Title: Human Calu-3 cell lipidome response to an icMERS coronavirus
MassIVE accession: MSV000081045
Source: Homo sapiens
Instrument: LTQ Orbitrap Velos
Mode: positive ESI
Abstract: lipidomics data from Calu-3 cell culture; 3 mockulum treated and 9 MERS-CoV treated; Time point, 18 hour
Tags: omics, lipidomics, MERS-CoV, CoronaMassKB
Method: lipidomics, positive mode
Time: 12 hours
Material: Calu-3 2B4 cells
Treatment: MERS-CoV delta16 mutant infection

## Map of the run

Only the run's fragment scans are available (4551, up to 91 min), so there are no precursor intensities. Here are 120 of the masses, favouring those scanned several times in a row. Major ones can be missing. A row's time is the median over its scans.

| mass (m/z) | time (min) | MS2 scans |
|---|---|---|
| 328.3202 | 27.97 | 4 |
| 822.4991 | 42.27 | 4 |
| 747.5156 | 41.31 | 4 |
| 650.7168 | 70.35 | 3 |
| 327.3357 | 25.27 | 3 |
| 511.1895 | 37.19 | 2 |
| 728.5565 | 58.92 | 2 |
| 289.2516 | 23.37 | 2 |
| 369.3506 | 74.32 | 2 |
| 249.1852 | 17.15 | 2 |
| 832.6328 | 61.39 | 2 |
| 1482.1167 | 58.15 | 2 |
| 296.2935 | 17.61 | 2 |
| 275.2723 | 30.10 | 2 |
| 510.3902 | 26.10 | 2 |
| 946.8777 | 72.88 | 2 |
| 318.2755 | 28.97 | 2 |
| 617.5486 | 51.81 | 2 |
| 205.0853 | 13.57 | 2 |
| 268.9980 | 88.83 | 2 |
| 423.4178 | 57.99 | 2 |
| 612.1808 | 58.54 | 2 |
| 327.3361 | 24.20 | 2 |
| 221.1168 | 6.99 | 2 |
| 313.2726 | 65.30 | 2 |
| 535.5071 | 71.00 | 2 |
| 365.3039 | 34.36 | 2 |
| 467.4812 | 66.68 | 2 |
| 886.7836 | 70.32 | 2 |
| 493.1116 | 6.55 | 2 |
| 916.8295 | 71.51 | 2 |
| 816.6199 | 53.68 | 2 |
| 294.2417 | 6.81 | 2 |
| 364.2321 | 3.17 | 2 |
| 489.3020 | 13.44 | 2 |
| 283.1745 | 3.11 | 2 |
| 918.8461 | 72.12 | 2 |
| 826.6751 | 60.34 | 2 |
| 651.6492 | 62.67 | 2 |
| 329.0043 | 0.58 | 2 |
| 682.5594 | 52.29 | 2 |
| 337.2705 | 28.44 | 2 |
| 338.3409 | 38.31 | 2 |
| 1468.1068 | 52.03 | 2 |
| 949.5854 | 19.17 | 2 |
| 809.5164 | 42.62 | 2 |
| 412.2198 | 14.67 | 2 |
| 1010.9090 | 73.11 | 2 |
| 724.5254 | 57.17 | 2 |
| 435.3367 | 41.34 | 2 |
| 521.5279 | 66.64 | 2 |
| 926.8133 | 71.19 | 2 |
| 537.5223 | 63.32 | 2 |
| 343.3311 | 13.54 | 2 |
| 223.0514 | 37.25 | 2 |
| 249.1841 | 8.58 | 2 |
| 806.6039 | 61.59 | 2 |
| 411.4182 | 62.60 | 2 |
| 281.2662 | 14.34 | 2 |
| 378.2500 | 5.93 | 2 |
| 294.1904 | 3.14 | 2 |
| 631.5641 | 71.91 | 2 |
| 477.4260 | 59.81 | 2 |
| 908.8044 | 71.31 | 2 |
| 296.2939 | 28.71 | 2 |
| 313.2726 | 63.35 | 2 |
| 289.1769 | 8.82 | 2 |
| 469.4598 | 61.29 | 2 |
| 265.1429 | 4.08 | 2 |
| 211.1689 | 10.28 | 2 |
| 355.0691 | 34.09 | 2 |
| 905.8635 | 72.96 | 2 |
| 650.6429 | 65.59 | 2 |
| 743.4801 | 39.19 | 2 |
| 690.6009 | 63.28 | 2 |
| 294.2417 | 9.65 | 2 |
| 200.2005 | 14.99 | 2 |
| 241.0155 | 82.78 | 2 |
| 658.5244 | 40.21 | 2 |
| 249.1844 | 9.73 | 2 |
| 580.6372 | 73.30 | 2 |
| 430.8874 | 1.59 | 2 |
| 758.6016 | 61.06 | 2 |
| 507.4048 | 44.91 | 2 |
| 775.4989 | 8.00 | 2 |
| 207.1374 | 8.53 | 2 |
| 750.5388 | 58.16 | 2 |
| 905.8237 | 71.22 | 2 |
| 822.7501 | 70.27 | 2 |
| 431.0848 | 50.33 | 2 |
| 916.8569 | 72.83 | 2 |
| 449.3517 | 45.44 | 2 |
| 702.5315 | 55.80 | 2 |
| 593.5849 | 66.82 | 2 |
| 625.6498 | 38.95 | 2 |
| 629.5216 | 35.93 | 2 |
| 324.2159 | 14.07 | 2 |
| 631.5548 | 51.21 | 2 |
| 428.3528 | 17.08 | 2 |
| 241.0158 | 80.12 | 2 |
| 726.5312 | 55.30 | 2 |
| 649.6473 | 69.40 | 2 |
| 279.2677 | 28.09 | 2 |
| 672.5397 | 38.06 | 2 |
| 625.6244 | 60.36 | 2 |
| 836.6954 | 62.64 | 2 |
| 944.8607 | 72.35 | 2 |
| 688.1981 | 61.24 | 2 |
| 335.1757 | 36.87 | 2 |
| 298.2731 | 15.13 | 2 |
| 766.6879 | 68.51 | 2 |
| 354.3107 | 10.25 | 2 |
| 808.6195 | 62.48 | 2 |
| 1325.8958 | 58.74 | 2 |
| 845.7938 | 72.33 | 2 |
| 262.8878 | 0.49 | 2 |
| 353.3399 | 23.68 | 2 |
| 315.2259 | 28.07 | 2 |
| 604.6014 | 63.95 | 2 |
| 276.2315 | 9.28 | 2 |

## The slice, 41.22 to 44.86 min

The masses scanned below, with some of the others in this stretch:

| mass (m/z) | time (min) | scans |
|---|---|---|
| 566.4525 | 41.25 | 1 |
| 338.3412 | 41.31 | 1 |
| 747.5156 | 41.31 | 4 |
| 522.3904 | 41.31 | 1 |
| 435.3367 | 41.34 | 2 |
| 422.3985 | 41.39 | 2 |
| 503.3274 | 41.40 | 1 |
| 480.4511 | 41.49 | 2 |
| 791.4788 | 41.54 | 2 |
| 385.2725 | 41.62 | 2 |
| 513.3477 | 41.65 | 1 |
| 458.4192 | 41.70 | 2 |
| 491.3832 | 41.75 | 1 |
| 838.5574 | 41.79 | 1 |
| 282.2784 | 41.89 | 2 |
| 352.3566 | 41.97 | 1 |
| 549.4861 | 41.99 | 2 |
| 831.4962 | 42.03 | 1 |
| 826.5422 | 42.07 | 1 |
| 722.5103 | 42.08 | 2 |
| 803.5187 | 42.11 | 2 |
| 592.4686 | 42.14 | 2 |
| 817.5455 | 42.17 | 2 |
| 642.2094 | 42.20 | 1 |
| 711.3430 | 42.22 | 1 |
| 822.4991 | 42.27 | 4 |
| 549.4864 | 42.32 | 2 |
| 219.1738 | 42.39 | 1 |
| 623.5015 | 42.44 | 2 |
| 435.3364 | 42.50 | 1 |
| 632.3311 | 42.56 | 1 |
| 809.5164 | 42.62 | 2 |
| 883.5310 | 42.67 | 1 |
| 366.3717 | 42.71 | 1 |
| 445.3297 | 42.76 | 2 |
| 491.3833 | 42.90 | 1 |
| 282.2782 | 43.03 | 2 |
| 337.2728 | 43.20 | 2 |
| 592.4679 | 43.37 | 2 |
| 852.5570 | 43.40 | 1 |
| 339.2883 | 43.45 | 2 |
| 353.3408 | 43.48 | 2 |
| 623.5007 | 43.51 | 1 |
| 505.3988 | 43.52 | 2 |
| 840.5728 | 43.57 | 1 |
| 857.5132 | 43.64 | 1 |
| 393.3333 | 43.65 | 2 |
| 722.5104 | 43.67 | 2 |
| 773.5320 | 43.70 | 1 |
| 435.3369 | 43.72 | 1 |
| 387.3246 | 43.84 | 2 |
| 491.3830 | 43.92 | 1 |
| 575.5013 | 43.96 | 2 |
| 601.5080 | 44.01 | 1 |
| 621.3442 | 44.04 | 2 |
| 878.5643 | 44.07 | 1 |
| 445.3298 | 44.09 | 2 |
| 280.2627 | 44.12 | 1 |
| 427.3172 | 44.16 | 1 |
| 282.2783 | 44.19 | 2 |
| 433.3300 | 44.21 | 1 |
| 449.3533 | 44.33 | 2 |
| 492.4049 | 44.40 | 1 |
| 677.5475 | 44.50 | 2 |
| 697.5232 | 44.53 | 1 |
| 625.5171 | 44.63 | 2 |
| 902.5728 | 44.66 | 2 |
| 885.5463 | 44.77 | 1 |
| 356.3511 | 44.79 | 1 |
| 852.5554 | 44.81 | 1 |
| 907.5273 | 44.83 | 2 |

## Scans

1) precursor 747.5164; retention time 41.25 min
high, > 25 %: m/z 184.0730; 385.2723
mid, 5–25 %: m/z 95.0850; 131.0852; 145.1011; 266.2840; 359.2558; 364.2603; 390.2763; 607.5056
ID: Fragments with one fitting formula: 145.1011 C11H13+, 131.0852 C10H11+, 95.0850 C7H11+.

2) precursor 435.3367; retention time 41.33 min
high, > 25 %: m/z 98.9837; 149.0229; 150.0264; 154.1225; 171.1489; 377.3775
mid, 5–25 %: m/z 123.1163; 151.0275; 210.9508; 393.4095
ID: Fragments with one fitting formula: 171.1489 C9H19N2O+, 154.1225 C9H16NO+, 123.1163 C9H15+.

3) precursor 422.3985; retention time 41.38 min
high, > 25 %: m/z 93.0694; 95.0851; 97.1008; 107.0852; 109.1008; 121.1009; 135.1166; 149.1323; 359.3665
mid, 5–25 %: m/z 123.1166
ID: Tentative composition C27H52NO2+. Confidence 0.89.

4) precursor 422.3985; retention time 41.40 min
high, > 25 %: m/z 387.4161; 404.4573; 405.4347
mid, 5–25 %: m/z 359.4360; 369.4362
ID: Tentative composition C27H52NO2+. A better scan would help confirm this. Much of the strong signal is not assigned to this ion.

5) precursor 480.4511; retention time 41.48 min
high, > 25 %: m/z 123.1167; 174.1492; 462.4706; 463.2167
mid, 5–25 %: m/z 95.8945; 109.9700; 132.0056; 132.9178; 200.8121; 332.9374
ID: Fragments with one fitting formula: 174.1492 C9H20NO2+, 123.1167 C9H15+.

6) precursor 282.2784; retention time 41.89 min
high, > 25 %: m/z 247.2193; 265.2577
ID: Composition C18H36NO+; not identified further. A better scan would help confirm this. Much of the strong signal is not assigned to this ion.

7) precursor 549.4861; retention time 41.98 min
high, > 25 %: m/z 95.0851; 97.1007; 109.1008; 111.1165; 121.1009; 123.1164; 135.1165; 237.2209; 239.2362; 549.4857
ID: C35H65O4+; most likely C35H66O5 as [M+H-H2O]+. No structure assigned. Confidence 0.89.

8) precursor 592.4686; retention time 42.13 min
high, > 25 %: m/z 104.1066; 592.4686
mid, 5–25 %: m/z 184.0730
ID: C32H67NO6P+; most likely C32H66NO6P as [M+H]+. No structure assigned. Confidence 0.98.

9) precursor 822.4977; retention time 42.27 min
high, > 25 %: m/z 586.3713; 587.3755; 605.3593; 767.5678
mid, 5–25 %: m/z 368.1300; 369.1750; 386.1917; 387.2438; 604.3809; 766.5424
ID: Tentative composition C48H69N3NaO7+. A better scan would help confirm this.

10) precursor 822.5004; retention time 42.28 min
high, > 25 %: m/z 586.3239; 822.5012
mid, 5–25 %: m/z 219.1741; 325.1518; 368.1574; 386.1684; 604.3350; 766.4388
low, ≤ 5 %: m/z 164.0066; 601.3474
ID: Precursor loses C4H8 to 766.4388. C48H69N3NaO7+; most likely C48H69N3O7 as [M+Na]+. No structure assigned. Confidence 0.89.
Possible structures for C48H69N3O7 [M+Na]+ (probability):
CC(C)(C)c1cc(Cn2c(=O)n(Cc3cc(C(C)(C)C)c(O)c(C(C)(C)C)c3)c(=O)n(Cc3cc(C(C)(C)C)c(O)c(C(C)(C)CO)c3)c2=O)cc(C(C)(C)C)c1O (in silico) (0.07)
CC(C)(C)c1cc(Cn2c(=O)n(Cc3cc(C(C)(C)C)c(O)c(C(C)(C)C)c3)c(=O)n(C(O)c3cc(C(C)(C)C)c(O)c(C(C)(C)C)c3)c2=O)cc(C(C)(C)C)c1O (in silico) (0.04)
CC(C)(C)c1cc(Cn2c(=O)n(Cc3cc(C(C)(C)C)c(O)c(C(C)(C)C)c3)c(=O)n(Cc3cc(C(C)(C)C)c(O)c(C(C)(C)C)c3O)c2=O)cc(C(C)(C)C)c1O (in silico) (0.04)
none of these (0.85)

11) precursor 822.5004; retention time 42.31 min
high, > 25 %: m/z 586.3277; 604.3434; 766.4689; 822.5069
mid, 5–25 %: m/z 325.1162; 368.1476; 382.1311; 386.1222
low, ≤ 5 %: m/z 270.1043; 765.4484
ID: C48H69N3NaO7+; most likely C48H69N3O7 as [M+Na]+. No structure assigned. A better scan would help confirm this. Confidence 0.83.
Possible structures for C48H69N3O7 [M+Na]+ (probability):
CC(C)(C)c1cc(Cn2c(=O)n(Cc3cc(C(C)(C)C)c(O)c(C(C)(C)C)c3)c(=O)n(Cc3cc(C(C)(C)C)c(O)c(C(C)(C)CO)c3)c2=O)cc(C(C)(C)C)c1O (in silico) (0.05)
CC(C)(C)c1cc(Cn2c(=O)n(Cc3cc(C(C)(C)C)c(O)c(C(C)(C)C)c3)c(=O)n(C(O)c3cc(C(C)(C)C)c(O)c(C(C)(C)C)c3)c2=O)cc(C(C)(C)C)c1O (in silico) (0.03)
CC(C)(C)c1cc(Cn2c(=O)n(Cc3cc(C(C)(C)C)c(O)c(C(C)(C)C)c3)c(=O)n(Cc3cc(C(C)(C)C)c(O)c(C(C)(C)C)c3O)c2=O)cc(C(C)(C)C)c1O (in silico) (0.03)
none of these (0.89)

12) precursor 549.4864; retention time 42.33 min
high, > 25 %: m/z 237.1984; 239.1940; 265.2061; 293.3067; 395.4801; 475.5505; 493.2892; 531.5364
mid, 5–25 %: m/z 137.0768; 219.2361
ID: Composition C35H65O4+; not identified further. A better scan would help confirm this.

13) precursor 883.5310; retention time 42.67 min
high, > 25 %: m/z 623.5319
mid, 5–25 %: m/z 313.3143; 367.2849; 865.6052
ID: A weak lead: PI 38:6, C47H79O13P, [M+H]+. Another ion of the same compound would help confirm this. Confidence 0.52.

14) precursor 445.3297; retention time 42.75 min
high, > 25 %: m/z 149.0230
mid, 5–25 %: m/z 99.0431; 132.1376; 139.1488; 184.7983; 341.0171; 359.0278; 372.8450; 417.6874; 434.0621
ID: Likely siloxane background ion. A better scan would help confirm this. Confidence 0.93.

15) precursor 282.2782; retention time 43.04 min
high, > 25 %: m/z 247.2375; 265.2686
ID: Tentative composition C18H36NO+. Another ion of the same compound would help confirm this. Much of the strong signal is not assigned to this ion.

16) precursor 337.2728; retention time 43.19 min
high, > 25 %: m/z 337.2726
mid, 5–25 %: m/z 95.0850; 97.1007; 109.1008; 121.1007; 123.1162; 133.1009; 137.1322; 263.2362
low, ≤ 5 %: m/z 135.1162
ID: A weak lead: MG 18:2, C21H38O4, [M+H-H2O]+. Confidence 0.70.

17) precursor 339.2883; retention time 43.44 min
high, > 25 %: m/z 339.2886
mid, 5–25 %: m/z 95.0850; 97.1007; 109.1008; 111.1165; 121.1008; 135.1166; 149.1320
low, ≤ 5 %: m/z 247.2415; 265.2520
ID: C21H39O3+; most likely C21H40O4 as [M+H-H2O]+. No structure assigned. Confidence 0.84.

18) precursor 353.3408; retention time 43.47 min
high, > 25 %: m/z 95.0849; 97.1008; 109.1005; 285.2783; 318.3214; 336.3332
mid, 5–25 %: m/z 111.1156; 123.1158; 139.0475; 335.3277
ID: Precursor loses C5H8 to 285.2783. Tentative composition C23H45O2+. A better scan would help confirm this. Confidence 0.79.

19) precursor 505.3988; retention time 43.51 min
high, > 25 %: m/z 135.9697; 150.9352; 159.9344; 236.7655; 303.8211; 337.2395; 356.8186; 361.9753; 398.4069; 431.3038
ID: Tentative composition C30H53N2O4+. A better scan would help confirm this.

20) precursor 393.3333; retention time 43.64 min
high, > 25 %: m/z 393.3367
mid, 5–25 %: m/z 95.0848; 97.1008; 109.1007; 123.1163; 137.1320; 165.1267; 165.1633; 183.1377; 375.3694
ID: C25H45O3+; most likely C25H44O3 as [M+H]+. No structure assigned. Confidence 0.71.

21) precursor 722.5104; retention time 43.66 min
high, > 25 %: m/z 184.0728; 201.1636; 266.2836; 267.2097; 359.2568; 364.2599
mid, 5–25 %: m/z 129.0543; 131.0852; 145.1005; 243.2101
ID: Composition C41H73NO7P+; not identified further. Confidence 1.00.

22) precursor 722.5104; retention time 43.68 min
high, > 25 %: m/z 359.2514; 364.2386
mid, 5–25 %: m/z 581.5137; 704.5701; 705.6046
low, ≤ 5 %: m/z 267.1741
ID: Composition C41H73NO7P+; not identified further. Confidence 0.98. Class: Glycerophospholipids. A better scan would help confirm this.

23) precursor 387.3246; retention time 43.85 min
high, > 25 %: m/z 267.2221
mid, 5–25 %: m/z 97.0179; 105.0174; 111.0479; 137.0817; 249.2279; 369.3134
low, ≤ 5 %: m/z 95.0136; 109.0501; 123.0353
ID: Composition C26H43O2+; not identified further. A better scan would help confirm this. Much of the strong signal is not assigned to this ion.

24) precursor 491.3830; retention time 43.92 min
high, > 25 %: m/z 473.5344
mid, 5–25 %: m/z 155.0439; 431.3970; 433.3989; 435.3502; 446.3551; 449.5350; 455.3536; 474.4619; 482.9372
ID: Tentative composition C29H51N2O4+. A better scan would help confirm this.

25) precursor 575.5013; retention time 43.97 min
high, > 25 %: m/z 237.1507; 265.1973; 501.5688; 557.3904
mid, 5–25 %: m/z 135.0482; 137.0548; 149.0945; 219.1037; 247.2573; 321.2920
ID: Tentative composition C37H67O4+. A better scan would help confirm this.

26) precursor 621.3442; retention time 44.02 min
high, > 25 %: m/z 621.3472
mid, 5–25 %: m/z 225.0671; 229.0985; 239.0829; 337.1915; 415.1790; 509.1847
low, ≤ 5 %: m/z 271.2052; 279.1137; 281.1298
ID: Formula candidates: C34H55O6P2+, score 0.44.

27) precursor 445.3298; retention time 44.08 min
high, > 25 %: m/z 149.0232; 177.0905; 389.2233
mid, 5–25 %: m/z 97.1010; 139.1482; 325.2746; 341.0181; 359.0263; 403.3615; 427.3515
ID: C28H45O4+; most likely C28H44O4 as [M+H]+. No structure assigned. A better scan would help confirm this. Confidence 0.78.

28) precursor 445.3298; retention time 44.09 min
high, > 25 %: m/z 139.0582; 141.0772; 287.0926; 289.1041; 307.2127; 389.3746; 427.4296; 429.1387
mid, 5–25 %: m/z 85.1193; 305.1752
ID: Tentative composition C28H45O4+. A better scan would help confirm this. Much of the strong signal is not assigned to this ion.

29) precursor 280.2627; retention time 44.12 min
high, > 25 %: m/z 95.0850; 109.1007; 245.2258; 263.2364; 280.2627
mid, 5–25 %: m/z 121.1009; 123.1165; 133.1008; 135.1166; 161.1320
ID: Precursor loses NH3 to 263.2364, H2O + NH3 to 245.2258. C18H34NO+; most likely C18H33NO as [M+H]+. No structure assigned. Confidence 0.88. Class: Fatty Acyls.

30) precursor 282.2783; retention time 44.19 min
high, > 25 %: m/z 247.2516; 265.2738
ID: Composition C18H36NO+; not identified further. A better scan would help confirm this.

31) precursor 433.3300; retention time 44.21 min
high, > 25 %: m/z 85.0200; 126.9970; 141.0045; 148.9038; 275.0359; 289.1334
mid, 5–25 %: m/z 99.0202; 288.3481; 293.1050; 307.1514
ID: Tentative composition C27H45O4+. A better scan would help confirm this. Much of the strong signal is not assigned to this ion.

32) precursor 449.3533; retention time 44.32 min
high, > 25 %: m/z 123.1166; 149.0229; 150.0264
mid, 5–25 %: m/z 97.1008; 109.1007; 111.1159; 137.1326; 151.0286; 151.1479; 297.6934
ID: Fragments with one fitting formula: 151.1479 C11H19+, 137.1326 C10H17+, 123.1166 C9H15+, 109.1007 C8H13+, 97.1008 C7H13+.

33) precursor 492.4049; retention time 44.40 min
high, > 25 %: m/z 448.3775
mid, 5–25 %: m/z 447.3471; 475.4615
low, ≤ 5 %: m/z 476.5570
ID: Precursor loses C2H7N to 447.3471. Formula candidates: C30H54NO4+, score 0.27.

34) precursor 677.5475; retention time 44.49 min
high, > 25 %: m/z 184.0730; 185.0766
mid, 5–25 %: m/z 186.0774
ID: Likely inorganic or metal-containing ion. A better scan would help confirm this. Confidence 0.70.

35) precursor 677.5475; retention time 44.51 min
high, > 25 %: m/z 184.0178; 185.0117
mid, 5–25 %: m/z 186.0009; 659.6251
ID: Likely inorganic or metal-containing ion. A better scan would help confirm this. Confidence 0.78.

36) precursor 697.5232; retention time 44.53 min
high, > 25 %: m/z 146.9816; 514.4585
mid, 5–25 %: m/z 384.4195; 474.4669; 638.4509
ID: [M+Na]+ of SM 32:1;O2, C37H75N2O6P. Confidence 0.94.

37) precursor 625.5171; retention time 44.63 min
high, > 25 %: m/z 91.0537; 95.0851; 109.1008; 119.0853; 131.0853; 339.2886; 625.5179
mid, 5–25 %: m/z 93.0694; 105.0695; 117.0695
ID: C41H69O4+; most likely C41H70O5 as [M+H-H2O]+. No structure assigned. Confidence 0.98.

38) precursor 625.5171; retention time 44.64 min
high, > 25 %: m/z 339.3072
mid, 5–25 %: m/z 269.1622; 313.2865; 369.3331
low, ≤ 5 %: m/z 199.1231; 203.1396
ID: Composition C41H69O4+; not identified further. A better scan would help confirm this.

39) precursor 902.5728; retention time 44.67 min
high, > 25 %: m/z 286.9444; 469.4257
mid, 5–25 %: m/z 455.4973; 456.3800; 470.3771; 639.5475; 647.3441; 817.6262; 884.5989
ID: Tentative composition C47H85NO13P+.

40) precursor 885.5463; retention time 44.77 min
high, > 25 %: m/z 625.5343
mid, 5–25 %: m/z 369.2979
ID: C47H82O13P+; most likely C47H81O13P as [M+H]+. No structure assigned. Confidence 0.90. Class: Glycerophospholipids. A better scan would help confirm this.

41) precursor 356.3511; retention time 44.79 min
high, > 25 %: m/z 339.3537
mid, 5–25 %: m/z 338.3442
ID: Composition C22H46NO2+; not identified further. Much of the strong signal is not assigned to this ion.

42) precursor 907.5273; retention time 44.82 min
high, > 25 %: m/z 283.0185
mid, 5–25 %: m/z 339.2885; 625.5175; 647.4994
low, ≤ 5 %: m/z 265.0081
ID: Comes out with scan 40, and the two masses fit one molecule, C47H81O13P, as [M+H]+ there and [M+Na]+ here. That would make the ion C47H81NaO13P+.

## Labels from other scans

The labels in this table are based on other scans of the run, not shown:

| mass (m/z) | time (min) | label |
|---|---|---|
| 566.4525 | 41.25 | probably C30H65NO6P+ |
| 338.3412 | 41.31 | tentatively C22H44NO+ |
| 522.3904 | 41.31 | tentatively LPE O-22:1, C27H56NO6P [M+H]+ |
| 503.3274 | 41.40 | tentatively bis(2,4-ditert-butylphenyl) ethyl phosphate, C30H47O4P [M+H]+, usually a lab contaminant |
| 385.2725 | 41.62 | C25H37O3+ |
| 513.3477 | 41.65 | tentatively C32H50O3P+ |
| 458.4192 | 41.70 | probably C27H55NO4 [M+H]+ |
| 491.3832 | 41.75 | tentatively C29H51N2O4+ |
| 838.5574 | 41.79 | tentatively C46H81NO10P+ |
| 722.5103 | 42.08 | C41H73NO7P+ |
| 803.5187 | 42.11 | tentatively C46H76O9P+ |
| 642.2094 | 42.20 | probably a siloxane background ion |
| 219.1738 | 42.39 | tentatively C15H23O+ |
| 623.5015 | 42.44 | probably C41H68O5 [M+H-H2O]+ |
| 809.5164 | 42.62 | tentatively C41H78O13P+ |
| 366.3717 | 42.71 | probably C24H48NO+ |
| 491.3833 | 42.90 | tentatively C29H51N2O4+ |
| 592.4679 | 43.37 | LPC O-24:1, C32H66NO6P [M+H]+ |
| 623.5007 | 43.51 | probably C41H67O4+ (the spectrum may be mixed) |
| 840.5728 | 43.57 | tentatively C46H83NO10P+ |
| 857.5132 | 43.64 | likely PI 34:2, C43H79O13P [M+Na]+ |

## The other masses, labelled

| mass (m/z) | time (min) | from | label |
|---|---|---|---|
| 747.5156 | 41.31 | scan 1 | no label |
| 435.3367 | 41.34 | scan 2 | no label |
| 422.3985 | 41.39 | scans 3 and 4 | tentatively C27H52NO2+ |
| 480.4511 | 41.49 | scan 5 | no label |
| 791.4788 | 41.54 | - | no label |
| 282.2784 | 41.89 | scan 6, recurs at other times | probably C18H36NO+ (the spectrum may be mixed) (perhaps background, or a peak's tail) |
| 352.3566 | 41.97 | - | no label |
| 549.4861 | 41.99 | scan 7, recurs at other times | probably C35H66O5 [M+H-H2O]+ (perhaps background, or a peak's tail) |
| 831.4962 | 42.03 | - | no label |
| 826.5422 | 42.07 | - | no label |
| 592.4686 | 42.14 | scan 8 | probably C32H66NO6P [M+H]+ |
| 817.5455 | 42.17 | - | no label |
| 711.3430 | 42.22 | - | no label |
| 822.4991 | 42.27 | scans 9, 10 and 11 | probably C48H69N3O7 [M+Na]+ |
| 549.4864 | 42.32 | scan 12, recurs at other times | probably C35H65O4+ (perhaps background, or a peak's tail) |
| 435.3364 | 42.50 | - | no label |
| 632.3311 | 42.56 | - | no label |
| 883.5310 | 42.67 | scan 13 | tentatively PI 38:6, C47H79O13P [M+H]+ |
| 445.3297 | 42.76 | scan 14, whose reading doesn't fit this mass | no label |
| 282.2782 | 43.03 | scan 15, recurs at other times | tentatively C18H36NO+ (the spectrum may be mixed) (perhaps background, or a peak's tail) |
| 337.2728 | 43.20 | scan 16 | tentatively MG 18:2, C21H38O4 [M+H-H2O]+ |
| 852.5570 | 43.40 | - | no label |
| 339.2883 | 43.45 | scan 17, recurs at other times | probably C21H40O4 [M+H-H2O]+ (perhaps background, or a peak's tail) |
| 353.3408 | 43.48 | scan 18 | tentatively C23H45O2+ |
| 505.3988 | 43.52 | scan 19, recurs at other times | tentatively C30H53N2O4+ (perhaps background, or a peak's tail) |
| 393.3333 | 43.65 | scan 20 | probably C25H44O3 [M+H]+ |
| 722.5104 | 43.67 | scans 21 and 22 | C41H73NO7P+ |
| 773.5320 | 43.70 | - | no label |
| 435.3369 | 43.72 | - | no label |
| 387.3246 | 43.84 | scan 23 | probably C26H43O2+ (the spectrum may be mixed) |
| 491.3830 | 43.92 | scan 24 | tentatively C29H51N2O4+ |
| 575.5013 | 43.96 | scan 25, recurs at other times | tentatively C37H67O4+ (perhaps background, or a peak's tail) |
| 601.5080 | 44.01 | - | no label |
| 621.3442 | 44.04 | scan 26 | no label |
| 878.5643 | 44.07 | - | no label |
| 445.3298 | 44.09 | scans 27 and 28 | probably C28H44O4 [M+H]+ |
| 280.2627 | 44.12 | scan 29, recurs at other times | probably C18H33NO [M+H]+ (perhaps background, or a peak's tail) |
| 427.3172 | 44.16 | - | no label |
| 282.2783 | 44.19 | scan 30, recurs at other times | probably C18H36NO+ (perhaps background, or a peak's tail) |
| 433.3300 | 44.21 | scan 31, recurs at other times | tentatively C27H45O4+ (the spectrum may be mixed) (perhaps background, or a peak's tail) |
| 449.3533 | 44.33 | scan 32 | no label |
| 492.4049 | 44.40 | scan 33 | no label |
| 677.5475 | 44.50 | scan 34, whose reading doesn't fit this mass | no label |
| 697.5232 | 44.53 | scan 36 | SM 32:1;O2, C37H75N2O6P [M+Na]+ |
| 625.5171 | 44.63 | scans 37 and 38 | probably C41H70O5 [M+H-H2O]+ |
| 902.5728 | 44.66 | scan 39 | tentatively C47H85NO13P+ |
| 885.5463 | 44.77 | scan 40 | probably C47H81O13P [M+H]+ |
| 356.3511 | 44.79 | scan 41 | probably C22H46NO2+ (the spectrum may be mixed) |
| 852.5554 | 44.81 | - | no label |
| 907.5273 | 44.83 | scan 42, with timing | probably [M+Na]+ of the molecule that gives 885.5463 (C47H81O13P) |

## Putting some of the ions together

- At 44.77 min, 2 masses probably come from one molecule, C47H81O13P: 885.5463 [M+H]+ and 907.5273 [M+Na]+.